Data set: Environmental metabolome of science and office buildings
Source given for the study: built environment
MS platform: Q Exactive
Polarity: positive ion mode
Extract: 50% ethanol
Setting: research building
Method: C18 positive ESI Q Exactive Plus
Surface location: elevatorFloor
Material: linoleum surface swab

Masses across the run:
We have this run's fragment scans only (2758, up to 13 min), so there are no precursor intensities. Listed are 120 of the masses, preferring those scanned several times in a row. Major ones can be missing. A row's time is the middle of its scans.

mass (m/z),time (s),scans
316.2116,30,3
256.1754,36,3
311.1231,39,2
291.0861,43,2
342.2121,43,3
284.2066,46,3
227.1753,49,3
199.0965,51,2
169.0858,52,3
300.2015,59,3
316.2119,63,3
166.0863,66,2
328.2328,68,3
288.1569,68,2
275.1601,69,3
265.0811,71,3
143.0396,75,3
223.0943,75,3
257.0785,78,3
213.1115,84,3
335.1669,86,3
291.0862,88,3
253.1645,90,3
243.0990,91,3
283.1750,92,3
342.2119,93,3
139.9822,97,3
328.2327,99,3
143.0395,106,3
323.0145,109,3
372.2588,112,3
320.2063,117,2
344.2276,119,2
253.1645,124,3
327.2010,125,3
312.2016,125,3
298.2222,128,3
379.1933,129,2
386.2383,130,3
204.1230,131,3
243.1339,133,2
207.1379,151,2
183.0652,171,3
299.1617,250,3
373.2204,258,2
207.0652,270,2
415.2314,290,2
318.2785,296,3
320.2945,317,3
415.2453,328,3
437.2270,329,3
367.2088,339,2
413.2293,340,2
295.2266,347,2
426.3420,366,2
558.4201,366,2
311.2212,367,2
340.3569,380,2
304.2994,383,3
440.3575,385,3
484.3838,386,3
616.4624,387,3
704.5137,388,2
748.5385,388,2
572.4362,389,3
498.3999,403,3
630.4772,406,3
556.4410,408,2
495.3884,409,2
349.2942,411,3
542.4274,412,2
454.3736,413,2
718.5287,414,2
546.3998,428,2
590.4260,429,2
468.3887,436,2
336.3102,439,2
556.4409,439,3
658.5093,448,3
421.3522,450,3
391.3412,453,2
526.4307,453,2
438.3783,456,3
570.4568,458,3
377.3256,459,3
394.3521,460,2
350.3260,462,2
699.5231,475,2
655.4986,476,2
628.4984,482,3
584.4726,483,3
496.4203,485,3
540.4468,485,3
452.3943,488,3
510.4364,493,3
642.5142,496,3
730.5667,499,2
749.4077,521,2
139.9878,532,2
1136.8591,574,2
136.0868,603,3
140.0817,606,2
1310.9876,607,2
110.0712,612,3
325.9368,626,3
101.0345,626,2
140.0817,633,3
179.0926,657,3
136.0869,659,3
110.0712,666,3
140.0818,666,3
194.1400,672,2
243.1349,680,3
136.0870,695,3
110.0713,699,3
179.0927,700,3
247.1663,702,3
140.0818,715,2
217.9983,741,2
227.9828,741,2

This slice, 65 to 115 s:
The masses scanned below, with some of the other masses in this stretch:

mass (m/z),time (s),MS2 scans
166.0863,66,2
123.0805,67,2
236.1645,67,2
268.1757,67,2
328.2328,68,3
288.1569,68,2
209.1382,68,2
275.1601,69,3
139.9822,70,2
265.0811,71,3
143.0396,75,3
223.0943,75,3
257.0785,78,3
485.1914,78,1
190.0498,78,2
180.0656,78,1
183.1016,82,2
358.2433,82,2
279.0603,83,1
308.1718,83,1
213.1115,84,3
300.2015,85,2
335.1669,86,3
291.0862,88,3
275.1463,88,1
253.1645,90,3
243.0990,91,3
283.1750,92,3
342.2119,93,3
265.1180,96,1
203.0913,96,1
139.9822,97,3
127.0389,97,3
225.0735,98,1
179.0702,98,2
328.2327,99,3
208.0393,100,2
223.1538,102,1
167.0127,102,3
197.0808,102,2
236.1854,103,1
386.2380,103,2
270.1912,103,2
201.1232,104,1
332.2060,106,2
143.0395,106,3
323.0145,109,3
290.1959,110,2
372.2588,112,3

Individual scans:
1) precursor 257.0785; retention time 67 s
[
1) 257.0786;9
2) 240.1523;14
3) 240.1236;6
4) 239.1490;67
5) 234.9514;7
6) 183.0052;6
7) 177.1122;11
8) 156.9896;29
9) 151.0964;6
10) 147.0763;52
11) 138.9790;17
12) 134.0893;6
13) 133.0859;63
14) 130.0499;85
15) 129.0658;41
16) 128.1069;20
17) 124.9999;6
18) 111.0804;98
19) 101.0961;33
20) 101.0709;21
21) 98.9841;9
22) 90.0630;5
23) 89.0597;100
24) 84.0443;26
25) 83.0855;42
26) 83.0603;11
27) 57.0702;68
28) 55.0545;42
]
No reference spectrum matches. No confident formula. Losses from the precursor: HPO3 to 177.1122. Small ions: 151.0964 C6H15O4+, 147.0763 C5H11N2O3+, 130.0499 C5H8NO3+, 129.0658 C5H9N2O2+, 128.1069 C7H14NO+, 111.0804 C7H11O+, 101.0961 C6H13O+, 101.0709 C4H9N2O+, 89.0597 C4H9O2+, 84.0443 C4H6NO+, 83.0855 C6H11+, 83.0603 C4H7N2+, 57.0702 C4H9+, 55.0545 C4H7+. Often a marker: 89.0597 (polyethylene glycol unit), 84.0443 (glutamate or glutamine fragment); isomers are possible.

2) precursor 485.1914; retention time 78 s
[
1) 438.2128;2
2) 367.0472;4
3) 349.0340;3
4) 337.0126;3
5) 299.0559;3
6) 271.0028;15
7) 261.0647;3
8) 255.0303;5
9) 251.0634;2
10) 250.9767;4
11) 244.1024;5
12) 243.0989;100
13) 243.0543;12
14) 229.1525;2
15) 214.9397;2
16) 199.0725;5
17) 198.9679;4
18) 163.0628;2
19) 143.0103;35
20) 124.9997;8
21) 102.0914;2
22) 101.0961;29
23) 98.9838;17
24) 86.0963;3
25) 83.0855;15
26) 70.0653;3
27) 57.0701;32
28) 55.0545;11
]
Tentatively 2-butoxyethyl 2-hydroxyethyl hydrogen phosphate, CCCCOCCOP(=O)(O)OCCO (C8H19O6P, [2M+H]+). This ion alone may not settle the call. Estimated probability 0.52.
Peak assignments:
55.0545 C4H7+
57.0701 C4H9+
83.0855 C6H11+
98.9838 H4O4P+
101.0961 C6H13O+
124.9997 C2H6O4P+
143.0103 C2H8O5P+
199.0725 C6H16O5P+
243.0543 C7H17O5P2+
243.0989 C8H20O6P+

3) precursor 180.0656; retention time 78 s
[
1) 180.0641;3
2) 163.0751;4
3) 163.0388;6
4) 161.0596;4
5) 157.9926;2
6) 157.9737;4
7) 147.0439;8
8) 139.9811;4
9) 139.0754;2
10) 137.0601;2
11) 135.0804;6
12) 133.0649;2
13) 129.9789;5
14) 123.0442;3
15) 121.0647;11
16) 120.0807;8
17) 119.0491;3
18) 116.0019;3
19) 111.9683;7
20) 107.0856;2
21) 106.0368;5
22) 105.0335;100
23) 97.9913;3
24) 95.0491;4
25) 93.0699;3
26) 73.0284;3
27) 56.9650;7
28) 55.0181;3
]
Ion formula C9H10NO3+; adduct and structure open. Estimated probability 1.00.
Peak assignments:
105.0335 C7H5O+ (C2H5NO2 lost)
121.0647 C8H9O+ (CHNO2 lost)
163.0388 C9H7O3+ (NH3 lost)
180.0641 precursor

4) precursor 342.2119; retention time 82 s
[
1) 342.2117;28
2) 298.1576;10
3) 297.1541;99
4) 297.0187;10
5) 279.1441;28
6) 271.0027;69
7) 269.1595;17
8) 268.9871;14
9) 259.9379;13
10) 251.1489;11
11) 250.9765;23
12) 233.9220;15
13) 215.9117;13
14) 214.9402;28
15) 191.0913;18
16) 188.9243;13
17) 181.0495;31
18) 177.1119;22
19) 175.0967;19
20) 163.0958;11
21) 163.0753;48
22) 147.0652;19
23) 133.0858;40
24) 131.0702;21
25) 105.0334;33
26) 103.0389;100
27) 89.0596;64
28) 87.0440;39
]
Likely formula C14H28O8 ([M+NH4]+, ion C14H32NO8+). Estimated probability 0.96.
Peak assignments:
87.0440 C4H7O2+
89.0596 C4H9O2+
103.0389 C4H7O3+
105.0334 C7H5O+
131.0702 C6H11O3+
147.0652 C6H11O4+
163.0753 C10H11O2+
163.0958 C7H15O4+
175.0967 C8H15O4+
177.1119 C8H17O4+
181.0495 C9H9O4+
251.1489 C11H23O6+ (C3H9NO2 lost)
269.1595 C11H25O7+ (C3H7NO lost)
279.1441 C12H23O7+
297.1541 C12H25O8+ (C2H7N lost)
342.2117 precursor

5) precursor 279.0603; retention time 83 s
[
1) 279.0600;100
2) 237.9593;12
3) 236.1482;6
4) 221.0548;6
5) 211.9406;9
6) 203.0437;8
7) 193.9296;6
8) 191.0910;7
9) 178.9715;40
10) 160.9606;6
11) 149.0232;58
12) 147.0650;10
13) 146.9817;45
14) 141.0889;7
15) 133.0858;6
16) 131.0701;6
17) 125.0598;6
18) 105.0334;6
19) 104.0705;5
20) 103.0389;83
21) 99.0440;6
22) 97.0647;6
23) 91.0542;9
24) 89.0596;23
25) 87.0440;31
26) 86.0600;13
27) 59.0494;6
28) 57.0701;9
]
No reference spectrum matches. No confident formula. Small ions: 147.0650 C6H11O4+, 131.0701 C6H11O3+, 125.0598 C7H9O2+, 104.0705 C4H10NO2+, 103.0389 C4H7O3+, 99.0440 C5H7O2+, 97.0647 C6H9O+, 91.0542 C7H7+, 89.0596 C4H9O2+, 87.0440 C4H7O2+, 86.0600 C4H8NO+, 59.0494 C3H7O+, 57.0701 C4H9+. Often a marker: 89.0596 (polyethylene glycol unit); isomers are possible.

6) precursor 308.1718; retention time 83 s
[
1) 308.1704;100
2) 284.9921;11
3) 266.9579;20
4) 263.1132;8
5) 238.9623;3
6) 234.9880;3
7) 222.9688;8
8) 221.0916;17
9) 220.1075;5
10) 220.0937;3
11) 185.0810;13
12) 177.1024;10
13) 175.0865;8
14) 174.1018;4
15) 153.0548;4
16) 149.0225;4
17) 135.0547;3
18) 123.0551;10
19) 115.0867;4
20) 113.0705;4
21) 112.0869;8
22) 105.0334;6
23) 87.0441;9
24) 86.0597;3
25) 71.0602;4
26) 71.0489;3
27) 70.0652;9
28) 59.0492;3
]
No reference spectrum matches. No confident formula. Losses from the precursor: C2H7N to 263.1132. Small ions: 174.1018 C10H12N3+, 123.0551 C6H7N2O+, 115.0867 C5H11N2O+, 113.0705 C5H9N2O+, 112.0869 C5H10N3+, 87.0441 C4H7O2+, 86.0597 C4H8NO+, 71.0602 C3H7N2+, 71.0489 C4H7O+, 70.0652 C4H8N+, 59.0492 C3H7O+. Often a marker: 70.0652 (proline immonium); isomers are possible.

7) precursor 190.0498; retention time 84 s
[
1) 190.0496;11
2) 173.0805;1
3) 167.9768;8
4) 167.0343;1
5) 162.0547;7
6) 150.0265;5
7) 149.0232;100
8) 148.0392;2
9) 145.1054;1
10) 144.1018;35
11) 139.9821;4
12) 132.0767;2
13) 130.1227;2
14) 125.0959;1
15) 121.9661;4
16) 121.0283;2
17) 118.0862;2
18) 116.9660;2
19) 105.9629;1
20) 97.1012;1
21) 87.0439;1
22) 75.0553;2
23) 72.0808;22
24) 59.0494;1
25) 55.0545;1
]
Ion formula C10H8NO3+; adduct and structure open. This ion alone may not settle the call. Estimated probability 0.94.
Peak assignments:
149.0232 C8H5O3+ (C2H3N lost)
162.0547 C9H8NO2+ (CO lost)
190.0496 precursor

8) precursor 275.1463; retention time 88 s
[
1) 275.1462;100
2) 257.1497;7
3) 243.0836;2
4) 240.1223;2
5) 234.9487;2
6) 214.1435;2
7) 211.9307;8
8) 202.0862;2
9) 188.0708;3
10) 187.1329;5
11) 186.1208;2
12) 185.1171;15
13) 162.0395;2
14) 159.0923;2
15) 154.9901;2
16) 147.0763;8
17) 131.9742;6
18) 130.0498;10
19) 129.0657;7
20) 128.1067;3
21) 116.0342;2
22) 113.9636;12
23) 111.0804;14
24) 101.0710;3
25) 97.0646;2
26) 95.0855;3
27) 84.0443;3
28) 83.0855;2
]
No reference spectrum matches. No confident formula. Small ions: 129.0657 C5H9N2O2+, 128.1067 C7H14NO+, 111.0804 C7H11O+, 101.0710 C4H9N2O+, 97.0646 C6H9O+, 95.0855 C7H11+, 84.0443 C4H6NO+, 83.0855 C6H11+. Often a marker: 84.0443 (glutamate or glutamine fragment); isomers are possible.

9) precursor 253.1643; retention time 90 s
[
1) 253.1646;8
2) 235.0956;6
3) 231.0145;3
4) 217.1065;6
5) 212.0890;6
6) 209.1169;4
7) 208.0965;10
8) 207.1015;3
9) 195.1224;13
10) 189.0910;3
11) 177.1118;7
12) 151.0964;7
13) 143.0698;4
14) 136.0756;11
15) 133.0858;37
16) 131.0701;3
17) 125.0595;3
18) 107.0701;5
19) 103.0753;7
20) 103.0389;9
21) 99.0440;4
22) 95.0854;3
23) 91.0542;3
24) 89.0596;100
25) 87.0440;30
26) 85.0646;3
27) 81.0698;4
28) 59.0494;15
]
Likely formula C11H24O6 ([M+H]+, ion C11H25O6+). Estimated probability 0.98. Likely class: Organooxygen compounds.
Peak assignments:
59.0494 C3H7O+
87.0440 C4H7O2+
89.0596 C4H9O2+
103.0389 C4H7O3+
103.0753 C5H11O2+
107.0701 C4H11O3+
151.0964 C6H15O4+
177.1118 C8H17O4+ (C3H8O2 lost)
195.1224 C8H19O5+ (C3H6O lost)
253.1646 precursor

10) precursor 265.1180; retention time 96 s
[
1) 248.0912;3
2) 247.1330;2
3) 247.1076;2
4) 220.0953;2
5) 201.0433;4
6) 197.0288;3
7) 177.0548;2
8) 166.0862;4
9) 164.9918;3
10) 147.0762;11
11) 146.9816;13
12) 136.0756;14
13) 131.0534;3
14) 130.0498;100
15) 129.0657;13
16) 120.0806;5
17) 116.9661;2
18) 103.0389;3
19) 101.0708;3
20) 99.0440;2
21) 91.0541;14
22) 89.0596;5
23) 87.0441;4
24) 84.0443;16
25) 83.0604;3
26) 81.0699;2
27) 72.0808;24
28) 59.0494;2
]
C13H16N2O4, [M+H]+: Phenylacetylglutamine or an isomer (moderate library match). NC(=O)CCC(NC(=O)Cc1ccccc1)C(=O)O.
Peak assignments:
83.0604 C4H7N2+
84.0443 C4H6NO+
91.0541 C7H7+
101.0708 C4H9N2O+
129.0657 C5H9N2O2+
130.0498 C5H8NO3+
136.0756 C8H10NO+
147.0762 C5H11N2O3+
247.1076 C13H15N2O3+ (H2O lost)
248.0912 C13H14NO4+ (NH3 lost)

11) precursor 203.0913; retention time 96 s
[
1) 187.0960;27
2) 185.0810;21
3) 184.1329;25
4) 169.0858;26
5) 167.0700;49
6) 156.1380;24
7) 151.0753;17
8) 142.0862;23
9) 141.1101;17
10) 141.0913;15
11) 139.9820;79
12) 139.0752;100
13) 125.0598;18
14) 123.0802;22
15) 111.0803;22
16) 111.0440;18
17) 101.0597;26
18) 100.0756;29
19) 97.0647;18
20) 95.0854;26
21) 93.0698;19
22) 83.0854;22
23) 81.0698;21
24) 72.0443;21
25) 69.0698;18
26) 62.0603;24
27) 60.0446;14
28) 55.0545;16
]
Likely formula C9H14O5 ([M+H]+, ion C9H15O5+). Estimated probability 0.76.
Peak assignments:
55.0545 C4H7+
69.0698 C5H9+
81.0698 C6H9+
83.0854 C6H11+
93.0698 C7H9+
95.0854 C7H11+
97.0647 C6H9O+
101.0597 C5H9O2+
111.0440 C6H7O2+ (C3H8O3 lost)
111.0803 C7H11O+ (C2H4O4 lost)
123.0802 C8H11O+ (CH4O4 lost)
125.0598 C7H9O2+ (C2H6O3 lost)
139.0752 C8H11O2+ (CH2O2 + H2O lost)
141.0913 C8H13O2+ (CH2O3 lost)
167.0700 C9H11O3+ (2 H2O lost)
185.0810 C9H13O4+ (H2O lost)

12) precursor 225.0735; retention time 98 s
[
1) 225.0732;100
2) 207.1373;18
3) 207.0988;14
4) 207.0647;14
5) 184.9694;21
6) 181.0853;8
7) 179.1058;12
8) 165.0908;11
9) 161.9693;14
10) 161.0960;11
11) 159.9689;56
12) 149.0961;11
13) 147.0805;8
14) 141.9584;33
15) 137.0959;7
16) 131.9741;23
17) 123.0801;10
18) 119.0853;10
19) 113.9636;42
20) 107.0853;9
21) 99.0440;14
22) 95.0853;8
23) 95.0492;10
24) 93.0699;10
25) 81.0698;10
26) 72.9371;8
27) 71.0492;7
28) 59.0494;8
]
Elutes with scan 11, and together they fit one molecule, C9H14O5, as [M+H]+ there and [M+Na]+ here. Going by this scan only: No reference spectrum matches. No confident formula. Small ions: 123.0801 C8H11O+, 107.0853 C8H11+, 99.0440 C5H7O2+, 95.0853 C7H11+, 95.0492 C6H7O+, 93.0699 C7H9+, 81.0698 C6H9+, 71.0492 C4H7O+, 59.0494 C3H7O+.

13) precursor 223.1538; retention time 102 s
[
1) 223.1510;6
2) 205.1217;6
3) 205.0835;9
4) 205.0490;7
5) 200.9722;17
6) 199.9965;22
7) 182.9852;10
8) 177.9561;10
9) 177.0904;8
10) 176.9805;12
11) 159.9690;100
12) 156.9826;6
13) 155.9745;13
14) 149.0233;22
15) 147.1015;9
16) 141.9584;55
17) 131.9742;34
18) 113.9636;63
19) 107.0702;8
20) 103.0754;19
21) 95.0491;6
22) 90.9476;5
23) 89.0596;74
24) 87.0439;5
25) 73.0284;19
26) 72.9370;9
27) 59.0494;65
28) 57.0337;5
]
Likely formula C10H22O5 ([M+H]+, ion C10H23O5+). Much of the strong signal is not assigned to this ion.

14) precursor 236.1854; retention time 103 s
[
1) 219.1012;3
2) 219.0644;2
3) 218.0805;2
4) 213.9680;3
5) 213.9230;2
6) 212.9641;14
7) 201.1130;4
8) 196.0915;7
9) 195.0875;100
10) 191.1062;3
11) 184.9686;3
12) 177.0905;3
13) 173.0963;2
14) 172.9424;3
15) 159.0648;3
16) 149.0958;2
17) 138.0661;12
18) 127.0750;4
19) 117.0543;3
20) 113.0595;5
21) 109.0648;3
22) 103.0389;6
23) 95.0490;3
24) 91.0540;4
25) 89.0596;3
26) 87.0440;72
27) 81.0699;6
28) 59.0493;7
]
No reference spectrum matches. No confident formula. Small ions: 59.0493 C3H7O+.

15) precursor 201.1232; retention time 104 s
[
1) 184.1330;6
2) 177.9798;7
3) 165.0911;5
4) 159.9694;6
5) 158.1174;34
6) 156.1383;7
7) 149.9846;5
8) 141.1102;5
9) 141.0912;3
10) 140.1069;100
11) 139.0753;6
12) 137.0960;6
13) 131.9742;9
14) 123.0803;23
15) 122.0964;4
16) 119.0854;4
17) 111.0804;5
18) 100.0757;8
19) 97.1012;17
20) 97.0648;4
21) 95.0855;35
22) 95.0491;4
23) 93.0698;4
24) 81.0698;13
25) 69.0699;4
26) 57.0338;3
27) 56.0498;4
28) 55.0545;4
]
Ion formula C9H17N2O3+; adduct and structure open. Estimated probability 1.00.
Peak assignments:
55.0545 C4H7+
56.0498 C3H6N+
81.0698 C6H9+
93.0698 C7H9+
95.0855 C7H11+
97.0648 C6H9O+
97.1012 C7H13+
100.0757 C5H10NO+
111.0804 C7H11O+ (C2H6N2O2 lost)
123.0803 C8H11O+ (CH6N2O2 lost)
139.0753 C8H11O2+ (CH6N2O lost)
140.1069 C8H14NO+ (CH3NO2 lost)
158.1174 C8H16NO2+ (HNCO lost)

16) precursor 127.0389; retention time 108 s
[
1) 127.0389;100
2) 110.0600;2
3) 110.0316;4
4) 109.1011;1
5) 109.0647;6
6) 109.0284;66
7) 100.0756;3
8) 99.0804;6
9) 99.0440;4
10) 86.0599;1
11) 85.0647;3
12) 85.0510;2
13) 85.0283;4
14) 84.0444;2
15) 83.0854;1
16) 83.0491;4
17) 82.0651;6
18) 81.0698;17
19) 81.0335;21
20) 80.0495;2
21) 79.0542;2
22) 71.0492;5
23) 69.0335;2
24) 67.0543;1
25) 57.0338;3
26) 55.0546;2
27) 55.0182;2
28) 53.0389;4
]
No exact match. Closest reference: 3,4-dihydroxyphenylglycol, OCC(O)c1ccc(O)c(O)c1 ([M+H-H2O]+ 153.0546), shifted by -26.0157 (-C2H2). That gives C6H7O3+. The link is tentative.
Peak assignments:
53.0389 C4H5+ (C2H2O3 lost)
55.0546 C4H7+ (C2O3 lost)
57.0338 C3H5O+ (C3H2O2 lost)
69.0335 C4H5O+ (C2H2O2 lost)
71.0492 C4H7O+ (C2O2 lost)
81.0335 C5H5O+ (CH2O2 lost)
83.0491 C5H7O+ (CO2 lost)
85.0283 C4H5O2+ (C2H2O lost)
99.0440 C5H7O2+ (CO lost)
109.0284 C6H5O2+ (H2O lost)
127.0389 precursor

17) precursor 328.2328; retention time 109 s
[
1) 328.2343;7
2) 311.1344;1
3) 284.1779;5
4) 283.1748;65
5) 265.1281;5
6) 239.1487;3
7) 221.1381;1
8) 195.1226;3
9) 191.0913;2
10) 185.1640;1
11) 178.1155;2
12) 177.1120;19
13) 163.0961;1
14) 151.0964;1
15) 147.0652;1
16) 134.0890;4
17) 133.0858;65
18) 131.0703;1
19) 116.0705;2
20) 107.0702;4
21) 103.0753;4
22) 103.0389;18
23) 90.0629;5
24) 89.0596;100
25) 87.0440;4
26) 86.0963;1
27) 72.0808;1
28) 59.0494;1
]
Tentatively CCOCCOCCOCCOCCOCCOCCO (C14H30O7, [M+NH4]+). Estimated probability 0.61. Likely class: Organooxygen compounds.
Candidates for C14H30O7 [M+NH4]+, with the chance of each:
CCOCCOCCOCCOCCOCCOCCO (0.61)
something else (0.39)
Peak assignments:
87.0440 C4H7O2+
89.0596 C4H9O2+
103.0389 C4H7O3+
107.0702 C4H11O3+
177.1120 C8H17O4+
283.1748 C12H27O7+ (C2H7N lost)
328.2343 precursor

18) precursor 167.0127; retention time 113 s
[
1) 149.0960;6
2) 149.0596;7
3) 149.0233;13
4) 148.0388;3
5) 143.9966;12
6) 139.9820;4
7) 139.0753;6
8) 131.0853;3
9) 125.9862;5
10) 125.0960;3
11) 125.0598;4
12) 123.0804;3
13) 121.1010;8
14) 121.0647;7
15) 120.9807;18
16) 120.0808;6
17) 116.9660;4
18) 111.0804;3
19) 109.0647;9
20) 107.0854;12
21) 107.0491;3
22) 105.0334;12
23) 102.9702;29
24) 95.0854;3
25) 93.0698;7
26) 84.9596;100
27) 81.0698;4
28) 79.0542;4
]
Reads as inorganic or metal-containing ion. This scan alone may not settle the call. Estimated probability 0.78.

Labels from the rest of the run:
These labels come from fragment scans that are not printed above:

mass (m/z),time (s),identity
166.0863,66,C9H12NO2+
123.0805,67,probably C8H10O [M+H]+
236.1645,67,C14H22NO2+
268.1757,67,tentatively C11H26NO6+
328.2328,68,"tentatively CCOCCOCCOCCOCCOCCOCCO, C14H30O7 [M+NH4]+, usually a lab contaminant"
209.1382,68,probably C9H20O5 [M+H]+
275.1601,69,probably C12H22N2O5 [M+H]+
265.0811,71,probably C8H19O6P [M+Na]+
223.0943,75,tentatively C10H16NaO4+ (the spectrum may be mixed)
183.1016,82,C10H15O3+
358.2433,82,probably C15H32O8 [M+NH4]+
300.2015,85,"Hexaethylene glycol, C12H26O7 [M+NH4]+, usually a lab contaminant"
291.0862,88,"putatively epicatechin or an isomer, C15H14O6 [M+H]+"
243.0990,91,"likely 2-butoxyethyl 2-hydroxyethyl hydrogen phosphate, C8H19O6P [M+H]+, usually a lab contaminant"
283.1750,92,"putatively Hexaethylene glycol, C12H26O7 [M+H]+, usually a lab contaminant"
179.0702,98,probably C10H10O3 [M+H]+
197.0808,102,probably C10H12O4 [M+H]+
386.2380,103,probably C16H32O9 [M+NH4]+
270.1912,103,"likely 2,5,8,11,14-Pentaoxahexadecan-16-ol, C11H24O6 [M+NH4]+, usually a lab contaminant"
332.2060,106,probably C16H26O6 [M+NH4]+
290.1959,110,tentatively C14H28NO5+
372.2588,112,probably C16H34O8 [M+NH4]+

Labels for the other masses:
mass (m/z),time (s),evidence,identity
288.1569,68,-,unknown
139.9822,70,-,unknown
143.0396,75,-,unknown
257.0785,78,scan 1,unknown
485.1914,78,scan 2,"tentatively 2-butoxyethyl 2-hydroxyethyl hydrogen phosphate, C8H19O6P [2M+H]+, usually a lab contaminant"
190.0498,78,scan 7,probably C10H8NO3+
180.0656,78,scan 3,C9H10NO3+
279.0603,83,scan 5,unknown
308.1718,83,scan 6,unknown
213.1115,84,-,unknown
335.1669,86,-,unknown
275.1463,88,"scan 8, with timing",probably [M+Na]+ of the molecule that gives 253.1645 (C11H24O6)
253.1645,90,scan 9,probably C11H24O6 [M+H]+
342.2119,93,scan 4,probably C14H28O8 [M+NH4]+
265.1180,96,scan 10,"tentatively Phenylacetylglutamine or an isomer, C13H16N2O4 [M+H]+"
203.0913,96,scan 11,probably C9H14O5 [M+H]+
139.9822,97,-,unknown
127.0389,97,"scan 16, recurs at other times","C6H7O3+ (perhaps background, or a peak's tail)"
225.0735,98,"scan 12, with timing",probably [M+Na]+ of the molecule that gives 203.0913 (C9H14O5)
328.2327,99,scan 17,"tentatively CCOCCOCCOCCOCCOCCOCCO, C14H30O7 [M+NH4]+, usually a lab contaminant"
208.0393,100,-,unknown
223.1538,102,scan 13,probably C10H22O5 [M+H]+ (the spectrum may be mixed)
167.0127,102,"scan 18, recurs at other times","probably an inorganic or metal-containing ion (perhaps background, or a peak's tail)"
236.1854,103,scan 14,unknown
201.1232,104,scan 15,C9H17N2O3+
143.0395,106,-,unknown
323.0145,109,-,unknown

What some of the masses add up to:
- At 90 s, 2 masses probably come from one molecule, C11H24O6: 253.1645 [M+H]+ and 275.1463 [M+Na]+.
- At 96 s, 2 masses probably come from one molecule, C9H14O5: 203.0913 [M+H]+ and 225.0735 [M+Na]+.